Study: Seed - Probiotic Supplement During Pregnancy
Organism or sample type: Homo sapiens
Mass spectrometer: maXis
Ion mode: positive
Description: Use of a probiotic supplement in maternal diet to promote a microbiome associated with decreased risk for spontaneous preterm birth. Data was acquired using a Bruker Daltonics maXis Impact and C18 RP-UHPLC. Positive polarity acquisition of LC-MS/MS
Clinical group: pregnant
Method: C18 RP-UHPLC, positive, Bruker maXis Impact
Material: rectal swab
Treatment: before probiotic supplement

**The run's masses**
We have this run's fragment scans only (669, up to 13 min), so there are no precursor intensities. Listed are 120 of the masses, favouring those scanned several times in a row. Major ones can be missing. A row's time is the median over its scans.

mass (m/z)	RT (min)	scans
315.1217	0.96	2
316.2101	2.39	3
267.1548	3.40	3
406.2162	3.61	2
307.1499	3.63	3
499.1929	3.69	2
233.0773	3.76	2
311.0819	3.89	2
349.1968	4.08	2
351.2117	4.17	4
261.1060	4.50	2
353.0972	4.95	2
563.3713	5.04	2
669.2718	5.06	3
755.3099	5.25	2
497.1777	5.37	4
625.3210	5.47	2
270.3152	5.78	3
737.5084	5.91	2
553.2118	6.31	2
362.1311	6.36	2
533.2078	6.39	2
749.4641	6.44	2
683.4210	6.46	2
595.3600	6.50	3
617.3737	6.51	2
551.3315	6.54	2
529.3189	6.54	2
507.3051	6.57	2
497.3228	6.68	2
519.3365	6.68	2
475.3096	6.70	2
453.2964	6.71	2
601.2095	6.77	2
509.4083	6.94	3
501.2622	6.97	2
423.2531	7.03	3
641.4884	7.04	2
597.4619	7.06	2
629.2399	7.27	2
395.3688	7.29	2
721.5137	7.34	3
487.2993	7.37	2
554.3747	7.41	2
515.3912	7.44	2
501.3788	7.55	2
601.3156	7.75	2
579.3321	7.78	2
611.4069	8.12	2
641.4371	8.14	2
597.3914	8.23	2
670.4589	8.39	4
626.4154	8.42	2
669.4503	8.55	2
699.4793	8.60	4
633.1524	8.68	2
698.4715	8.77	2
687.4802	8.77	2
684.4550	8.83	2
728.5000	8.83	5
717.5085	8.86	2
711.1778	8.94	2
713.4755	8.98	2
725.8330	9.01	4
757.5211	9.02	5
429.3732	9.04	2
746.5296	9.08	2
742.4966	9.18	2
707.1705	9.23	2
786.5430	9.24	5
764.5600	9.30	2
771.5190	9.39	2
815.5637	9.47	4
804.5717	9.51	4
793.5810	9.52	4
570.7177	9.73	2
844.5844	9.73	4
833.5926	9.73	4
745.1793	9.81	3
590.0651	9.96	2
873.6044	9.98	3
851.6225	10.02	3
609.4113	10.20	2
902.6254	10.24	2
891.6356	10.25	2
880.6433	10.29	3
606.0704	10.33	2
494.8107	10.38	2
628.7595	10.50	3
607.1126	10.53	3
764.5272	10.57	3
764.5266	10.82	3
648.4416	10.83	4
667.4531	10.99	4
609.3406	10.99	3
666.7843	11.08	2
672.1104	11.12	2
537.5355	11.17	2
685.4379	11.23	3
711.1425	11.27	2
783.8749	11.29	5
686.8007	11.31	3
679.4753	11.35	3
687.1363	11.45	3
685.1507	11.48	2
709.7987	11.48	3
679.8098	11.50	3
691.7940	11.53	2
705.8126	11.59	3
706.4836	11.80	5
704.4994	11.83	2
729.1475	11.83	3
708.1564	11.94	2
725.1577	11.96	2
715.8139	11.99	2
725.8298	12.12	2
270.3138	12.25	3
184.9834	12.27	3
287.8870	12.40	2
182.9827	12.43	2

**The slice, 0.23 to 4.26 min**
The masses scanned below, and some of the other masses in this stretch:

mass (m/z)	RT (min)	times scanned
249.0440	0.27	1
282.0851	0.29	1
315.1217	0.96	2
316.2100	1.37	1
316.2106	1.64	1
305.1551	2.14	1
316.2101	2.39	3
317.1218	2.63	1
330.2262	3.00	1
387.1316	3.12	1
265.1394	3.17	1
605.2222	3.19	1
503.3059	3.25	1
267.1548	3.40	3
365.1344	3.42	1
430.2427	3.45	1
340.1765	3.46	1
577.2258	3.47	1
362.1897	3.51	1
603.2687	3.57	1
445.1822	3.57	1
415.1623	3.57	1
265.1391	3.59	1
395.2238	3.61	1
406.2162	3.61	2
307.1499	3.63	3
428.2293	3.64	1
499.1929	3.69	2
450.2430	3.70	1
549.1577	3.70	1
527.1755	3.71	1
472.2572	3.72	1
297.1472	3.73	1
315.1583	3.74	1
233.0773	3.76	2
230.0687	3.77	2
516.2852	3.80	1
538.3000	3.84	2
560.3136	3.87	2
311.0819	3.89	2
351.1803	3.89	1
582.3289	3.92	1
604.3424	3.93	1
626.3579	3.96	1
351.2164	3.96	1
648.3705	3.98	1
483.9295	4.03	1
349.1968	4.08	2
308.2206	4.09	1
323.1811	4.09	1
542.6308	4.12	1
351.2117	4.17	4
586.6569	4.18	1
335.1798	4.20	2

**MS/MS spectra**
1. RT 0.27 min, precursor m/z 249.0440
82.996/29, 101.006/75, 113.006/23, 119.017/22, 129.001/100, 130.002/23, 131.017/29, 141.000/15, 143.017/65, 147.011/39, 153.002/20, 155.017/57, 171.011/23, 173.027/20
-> Formula candidates: C10H9N4O2S+, score 0.72; C9H13O6S+, score 0.21. Top candidate: [M+H]+ of C10H8N4O2S. Under C10H9N4O2S+: assigned product ions: 155.017 C7H7O2S+, 153.002 C7H5O2S+, 143.017 C6H7O2S+, 141.000 C6H5O2S+, 129.001 C5H5O2S+, 113.006 C5H5OS+, 101.006 C4H5OS+, 82.996 C4H3S+.

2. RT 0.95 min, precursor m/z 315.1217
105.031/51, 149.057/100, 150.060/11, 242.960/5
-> Best ion formula, uncertain: C18H19O5+. A better scan would help confirm this. Some main peaks are unassigned, so the spectrum may be mixed.

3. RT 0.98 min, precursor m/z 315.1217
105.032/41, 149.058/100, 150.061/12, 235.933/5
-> Best ion formula, uncertain: C18H19O5+. A better scan would help confirm this. Some main peaks are unassigned, so the spectrum may be mixed.

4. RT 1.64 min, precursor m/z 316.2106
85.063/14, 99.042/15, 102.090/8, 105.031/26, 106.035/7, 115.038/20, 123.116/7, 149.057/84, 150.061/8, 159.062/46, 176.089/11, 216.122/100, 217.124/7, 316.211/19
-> Best ion formula, uncertain: C16H30NO5+. A better scan would help confirm this. Some main peaks are unassigned, so the spectrum may be mixed.

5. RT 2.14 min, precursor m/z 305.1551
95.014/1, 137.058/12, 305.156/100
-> Tentatively Hexaethylene glycol, OCCOCCOCCOCCOCCOCCO (C12H26O7, [M+Na]+). Another ion of the same compound would help confirm this. Estimated probability 0.65.
Assigned peaks:
95.014: C5H3O2+
305.156: C12H26NaO7+ (precursor)

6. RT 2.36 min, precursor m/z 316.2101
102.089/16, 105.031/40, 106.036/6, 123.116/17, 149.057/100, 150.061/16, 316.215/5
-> Best ion formula, uncertain: C16H30NO5+. A better scan would help confirm this. Some main peaks are unassigned, so the spectrum may be mixed.

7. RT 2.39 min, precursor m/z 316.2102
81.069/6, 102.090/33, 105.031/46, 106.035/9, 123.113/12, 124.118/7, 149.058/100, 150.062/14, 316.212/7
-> Best ion formula, uncertain: C16H30NO5+. A better scan would help confirm this. Some main peaks are unassigned, so the spectrum may be mixed.

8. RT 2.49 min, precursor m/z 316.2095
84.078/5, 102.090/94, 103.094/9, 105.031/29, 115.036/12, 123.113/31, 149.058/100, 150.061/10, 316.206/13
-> Best ion formula, uncertain: C16H30NO5+. A better scan would help confirm this. Some main peaks are unassigned, so the spectrum may be mixed.

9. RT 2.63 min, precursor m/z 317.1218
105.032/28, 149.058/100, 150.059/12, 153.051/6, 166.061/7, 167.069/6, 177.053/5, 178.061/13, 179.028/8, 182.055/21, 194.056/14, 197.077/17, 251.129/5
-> Best ion formula, uncertain: C14H21O8+. A better scan would help confirm this. Some main peaks are unassigned, so the spectrum may be mixed.

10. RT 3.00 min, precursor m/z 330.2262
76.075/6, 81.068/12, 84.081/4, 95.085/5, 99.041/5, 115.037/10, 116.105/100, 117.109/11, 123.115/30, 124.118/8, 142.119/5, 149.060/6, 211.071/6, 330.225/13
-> Best ion formula, uncertain: C17H32NO5+. A better scan would help confirm this.

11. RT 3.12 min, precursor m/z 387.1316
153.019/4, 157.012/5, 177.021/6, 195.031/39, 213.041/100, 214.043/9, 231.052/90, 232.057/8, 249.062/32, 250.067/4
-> Formula candidates: C18H19N4O6+, score 0.13.

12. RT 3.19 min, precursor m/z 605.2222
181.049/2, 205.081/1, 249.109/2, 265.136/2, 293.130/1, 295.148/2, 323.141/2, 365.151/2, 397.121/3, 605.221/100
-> The ion is C28H38NaO13+. A better scan would help confirm this. Estimated probability 0.97.
Assigned peaks:
249.109: C12H18NaO4+
605.221: C28H38NaO13+ (precursor)

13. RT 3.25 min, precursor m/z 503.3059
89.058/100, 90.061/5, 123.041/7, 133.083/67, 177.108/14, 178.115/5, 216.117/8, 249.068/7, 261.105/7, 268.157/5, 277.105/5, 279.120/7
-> Best ion formula, uncertain: C22H47O12+. A better scan would help confirm this. Some main peaks are unassigned, so the spectrum may be mixed.

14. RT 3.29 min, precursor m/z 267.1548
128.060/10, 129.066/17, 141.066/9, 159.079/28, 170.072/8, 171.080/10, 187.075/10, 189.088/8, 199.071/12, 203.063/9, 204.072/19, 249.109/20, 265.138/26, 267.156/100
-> Best ion formula, uncertain: C13H24NaO4+. A better scan would help confirm this.

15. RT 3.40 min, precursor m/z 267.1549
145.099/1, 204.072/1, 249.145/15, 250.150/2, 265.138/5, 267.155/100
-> Tentatively Brassylic acid, O=C(O)CCCCCCCCCCCC(=O)O or a related isomer (C13H24O4, [M+Na]+). Estimated probability 0.54.
Chance of each structure for C13H24O4 [M+Na]+:
Brassylic acid, O=C(O)CCCCCCCCCCCC(=O)O: 0.41
7-Megastigmene-3,5,6,9-tetraol, CC(O)C=CC1(O)C(C)(C)CC(O)CC1(C)O: 0.03
none of these: 0.56
Assigned peaks:
249.145: C13H22NaO3+
267.155: C13H24NaO4+ (precursor)

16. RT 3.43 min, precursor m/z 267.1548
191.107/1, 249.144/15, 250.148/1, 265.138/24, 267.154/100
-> The ion is C13H24NaO4+. A better scan would help confirm this.

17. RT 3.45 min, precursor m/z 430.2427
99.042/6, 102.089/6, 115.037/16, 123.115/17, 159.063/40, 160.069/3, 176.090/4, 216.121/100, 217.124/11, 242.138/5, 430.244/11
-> Ion C21H36NO8+, likely [M+H]+ of C21H35NO8; structure open. A better scan would help confirm this. Estimated probability 0.74.
Chance of each structure for C21H35NO8 [M+H]+:
COC(=O)CCC(=O)OCCN1C(C)(C)CC(OC(=O)CCC(=O)OC)CC1(C)C: 0.25
CC1(C)CC(OC(=O)CCCC(=O)O)CC(C)(C)N1CCOC(=O)CCCC(=O)O (in silico): 0.05
none of these: 0.70
Assigned peaks:
216.121: C10H18NO4+
242.138: C12H20NO4+
430.244: C21H36NO8+ (precursor)

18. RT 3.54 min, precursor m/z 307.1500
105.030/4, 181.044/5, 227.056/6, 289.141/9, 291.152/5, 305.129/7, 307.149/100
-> Best ion formula, uncertain: C15H24NaO5+. A better scan would help confirm this.

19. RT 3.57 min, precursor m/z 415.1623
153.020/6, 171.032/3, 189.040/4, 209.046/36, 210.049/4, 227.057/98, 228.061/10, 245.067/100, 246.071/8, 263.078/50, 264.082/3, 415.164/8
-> Formula candidates: C20H23N4O6+, score 0.23.

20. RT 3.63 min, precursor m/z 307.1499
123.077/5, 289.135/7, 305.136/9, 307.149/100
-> The ion is C15H24NaO5+.

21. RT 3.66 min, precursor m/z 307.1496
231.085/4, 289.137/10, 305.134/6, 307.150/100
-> Best ion formula, uncertain: C15H24NaO5+. A better scan would help confirm this.

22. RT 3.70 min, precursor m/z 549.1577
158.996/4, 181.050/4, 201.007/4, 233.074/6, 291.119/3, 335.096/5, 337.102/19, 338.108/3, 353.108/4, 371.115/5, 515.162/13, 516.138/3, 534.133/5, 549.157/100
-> Tentatively COc1cc(C(=O)OCC2OC(Oc3cc(OC)c(OC)c(OC)c3)C(O)C(O)C2O)cc(OC)c1O or a related isomer (C24H30O13, [M+Na]+). Another ion of the same compound would help confirm this. Estimated probability 0.52.
Assigned peaks:
181.050: C9H9O4+
549.157: C24H30NaO13+ (precursor)

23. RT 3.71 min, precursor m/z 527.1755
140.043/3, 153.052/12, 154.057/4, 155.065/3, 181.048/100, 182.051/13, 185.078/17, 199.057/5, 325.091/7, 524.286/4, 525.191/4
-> Comes out with scan 22, and together they fit one molecule, C24H30O13, as [M+Na]+ there and [M+H]+ here. The ion is then C24H31O13+.

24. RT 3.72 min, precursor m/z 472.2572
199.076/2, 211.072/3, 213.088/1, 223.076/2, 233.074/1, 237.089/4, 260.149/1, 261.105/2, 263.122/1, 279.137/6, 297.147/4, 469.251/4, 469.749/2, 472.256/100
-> No confident match or formula.

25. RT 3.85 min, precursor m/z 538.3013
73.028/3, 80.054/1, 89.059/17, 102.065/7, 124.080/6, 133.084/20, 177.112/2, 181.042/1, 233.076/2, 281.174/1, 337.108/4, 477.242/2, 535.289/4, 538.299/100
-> Low-mass fragments fit 89.059 C4H9O2+, 73.028 C3H5O2+. Commonly read as 89.059 (polyethylene glycol unit), though other structures fit.

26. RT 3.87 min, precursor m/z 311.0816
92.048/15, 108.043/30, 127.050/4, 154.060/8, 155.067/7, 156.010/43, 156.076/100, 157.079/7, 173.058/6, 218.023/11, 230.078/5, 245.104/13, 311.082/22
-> [M+H]+ of C12H14N4O4S, probably Sulfadimethoxine, COc1cc(NS(=O)(=O)c2ccc(N)cc2)nc(OC)n1. Estimated probability 0.79.
Chance of each structure for C12H14N4O4S [M+H]+:
Sulfadimethoxine, COc1cc(NS(=O)(=O)c2ccc(N)cc2)nc(OC)n1: 0.79
sulphamoprine, COc1cc(OC)nc(NS(=O)(=O)c2ccc(N)cc2)n1: 0.09
Sulfadoxine, COc1ncnc(NS(=O)(=O)c2ccc(N)cc2)c1OC: 0.05
none of these: 0.07
Assigned peaks:
92.048: C6H6N+ from *c1ccc(N)cc1
154.060: C6H8N3O2+ from *Nc1cc(OC)nc(OC)n1
156.076: C6H10N3O2+ from *Nc1cc(OC)nc(OC)n1
173.058: C6H9N2O4+
218.023: C6H8N3O4S+ from *S(=O)(=O)Nc1cc(OC)nc(OC)n1
245.104: C12H13N4O2+
311.082: C12H15N4O4S+ (precursor)

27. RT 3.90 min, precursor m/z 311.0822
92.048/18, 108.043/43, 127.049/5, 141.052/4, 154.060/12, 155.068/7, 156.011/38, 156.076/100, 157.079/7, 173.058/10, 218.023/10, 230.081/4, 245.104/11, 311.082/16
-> [M+H]+ of C12H14N4O4S, probably Sulfadimethoxine, COc1cc(NS(=O)(=O)c2ccc(N)cc2)nc(OC)n1. Estimated probability 0.79. Likely class: Benzene and substituted derivatives.
Chance of each structure for C12H14N4O4S [M+H]+:
Sulfadimethoxine, COc1cc(NS(=O)(=O)c2ccc(N)cc2)nc(OC)n1: 0.79
sulphamoprine, COc1cc(OC)nc(NS(=O)(=O)c2ccc(N)cc2)n1: 0.09
Sulfadoxine, COc1ncnc(NS(=O)(=O)c2ccc(N)cc2)c1OC: 0.05
none of these: 0.07
Assigned peaks:
92.048: C6H6N+ from *c1ccc(N)cc1
127.049: C5H7N2O2+
154.060: C6H8N3O2+ from *Nc1cc(OC)nc(OC)n1
156.011: C6H6NO2S+ from *S(=O)(=O)c1ccc(N)cc1
156.076: C6H10N3O2+ from *Nc1cc(OC)nc(OC)n1
218.023: C6H8N3O4S+ from *S(=O)(=O)Nc1cc(OC)nc(OC)n1
245.104: C12H13N4O2+
311.082: C12H15N4O4S+ (precursor)

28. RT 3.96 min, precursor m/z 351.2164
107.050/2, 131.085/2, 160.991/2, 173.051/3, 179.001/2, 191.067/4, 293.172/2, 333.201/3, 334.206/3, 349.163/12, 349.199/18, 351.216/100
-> Ion C18H32NaO5+, likely [M+Na]+ of C18H32O5; structure open.

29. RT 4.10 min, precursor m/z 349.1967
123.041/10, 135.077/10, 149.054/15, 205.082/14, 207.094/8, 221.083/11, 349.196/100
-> Best ion formula, uncertain: C18H30NaO5+. Another ion of the same compound would help confirm this. Estimated probability 0.57.
Assigned peaks:
123.041: C5H8NaO2+
135.077: C7H12NaO+
205.082: C10H14NaO3+
349.196: C18H30NaO5+ (precursor)

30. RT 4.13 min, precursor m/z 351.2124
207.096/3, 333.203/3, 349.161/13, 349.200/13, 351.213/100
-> Best ion formula, uncertain: C18H32NaO5+.

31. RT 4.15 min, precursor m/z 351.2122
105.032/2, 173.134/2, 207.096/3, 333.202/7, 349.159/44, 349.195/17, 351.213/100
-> Best ion formula, uncertain: C18H32NaO5+. A better scan would help confirm this.

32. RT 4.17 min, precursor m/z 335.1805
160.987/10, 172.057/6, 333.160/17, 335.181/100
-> Best ion formula, uncertain: C17H28NaO5+. Another ion of the same compound would help confirm this.

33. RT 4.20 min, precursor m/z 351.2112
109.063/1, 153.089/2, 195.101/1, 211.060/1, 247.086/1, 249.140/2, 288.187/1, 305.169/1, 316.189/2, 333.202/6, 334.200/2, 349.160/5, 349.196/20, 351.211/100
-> Best ion formula, uncertain: C18H32NaO5+. A better scan would help confirm this.

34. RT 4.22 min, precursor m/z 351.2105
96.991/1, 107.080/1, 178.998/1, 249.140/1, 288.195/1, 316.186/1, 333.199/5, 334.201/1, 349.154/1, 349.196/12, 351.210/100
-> Neutral losses: H2O to 333.199. Formula candidates: C15H31N2O7+, score 0.27.

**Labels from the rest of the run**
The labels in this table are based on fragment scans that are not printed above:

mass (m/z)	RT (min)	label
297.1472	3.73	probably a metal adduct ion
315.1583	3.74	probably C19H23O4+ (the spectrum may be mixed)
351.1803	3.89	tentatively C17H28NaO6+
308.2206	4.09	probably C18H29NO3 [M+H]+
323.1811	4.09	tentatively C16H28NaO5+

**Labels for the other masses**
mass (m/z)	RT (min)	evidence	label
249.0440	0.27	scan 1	unlabelled
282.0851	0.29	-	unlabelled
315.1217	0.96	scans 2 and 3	tentatively C18H19O5+ (the spectrum may be mixed)
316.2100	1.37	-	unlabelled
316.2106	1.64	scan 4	tentatively C16H30NO5+ (the spectrum may be mixed)
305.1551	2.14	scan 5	tentatively Hexaethylene glycol, C12H26O7 [M+Na]+, usually a lab contaminant
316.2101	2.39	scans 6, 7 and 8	tentatively C16H30NO5+ (the spectrum may be mixed)
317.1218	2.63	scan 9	tentatively C14H21O8+ (the spectrum may be mixed)
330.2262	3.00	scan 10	tentatively C17H32NO5+
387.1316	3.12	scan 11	unlabelled
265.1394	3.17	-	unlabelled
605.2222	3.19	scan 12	probably C28H38NaO13+
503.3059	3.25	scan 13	tentatively C22H47O12+ (the spectrum may be mixed)
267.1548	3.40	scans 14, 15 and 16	tentatively Brassylic acid or an isomer, C13H24O4 [M+Na]+, usually a lab contaminant
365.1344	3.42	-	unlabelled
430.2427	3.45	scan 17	probably C21H35NO8 [M+H]+
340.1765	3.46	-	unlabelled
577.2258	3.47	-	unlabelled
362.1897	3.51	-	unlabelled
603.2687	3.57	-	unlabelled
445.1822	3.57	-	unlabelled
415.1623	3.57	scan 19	unlabelled
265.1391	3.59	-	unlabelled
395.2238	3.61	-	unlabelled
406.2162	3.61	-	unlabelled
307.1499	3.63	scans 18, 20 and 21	tentatively C15H24NaO5+
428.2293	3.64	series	probably a PEG-type polymer or detergent, one of a series with steps of C2H4O
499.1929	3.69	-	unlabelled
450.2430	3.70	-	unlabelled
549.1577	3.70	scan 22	tentatively COc1cc(C(=O)OCC2OC(Oc3cc(OC)c(OC)c(OC)c3)C(O)C(O)C2O)cc(OC)c1O or an isomer, C24H30O13 [M+Na]+
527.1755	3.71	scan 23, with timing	probably [M+H]+ of the molecule that gives 549.1577 (C24H30O13)
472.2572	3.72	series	probably a PEG-type polymer or detergent, one of a series with steps of C2H4O
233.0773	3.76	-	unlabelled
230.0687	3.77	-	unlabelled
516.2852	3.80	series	probably a PEG-type polymer or detergent, one of a series with steps of C2H4O
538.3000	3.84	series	probably a PEG-type polymer or detergent, one of a series with steps of C2H4O
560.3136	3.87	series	probably a PEG-type polymer or detergent, one of a series with steps of C2H4O
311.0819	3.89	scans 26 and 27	likely Sulfadimethoxine, C12H14N4O4S [M+H]+, often an added standard
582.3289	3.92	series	probably a PEG-type polymer or detergent, one of a series with steps of C2H4O
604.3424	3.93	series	probably a PEG-type polymer or detergent, one of a series with steps of C2H4O
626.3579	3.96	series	probably a PEG-type polymer or detergent, one of a series with steps of C2H4O
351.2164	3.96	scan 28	probably C18H32O5 [M+Na]+
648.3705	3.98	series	probably a PEG-type polymer or detergent, one of a series with steps of C2H4O
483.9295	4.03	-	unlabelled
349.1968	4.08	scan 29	tentatively C18H30NaO5+
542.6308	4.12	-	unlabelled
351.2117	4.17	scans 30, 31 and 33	tentatively C18H32NaO5+
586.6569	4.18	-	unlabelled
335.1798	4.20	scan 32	tentatively C17H28NaO5+

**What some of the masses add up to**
- At 3.70 min, 2 masses probably come from one molecule, tentatively COc1cc(C(=O)OCC2OC(Oc3cc(OC)c(OC)c(OC)c3)C(O)C(O)C2O)cc(OC)c1O or an isomer (C24H30O13): 549.1577 [M+Na]+ and 527.1755 [M+H]+.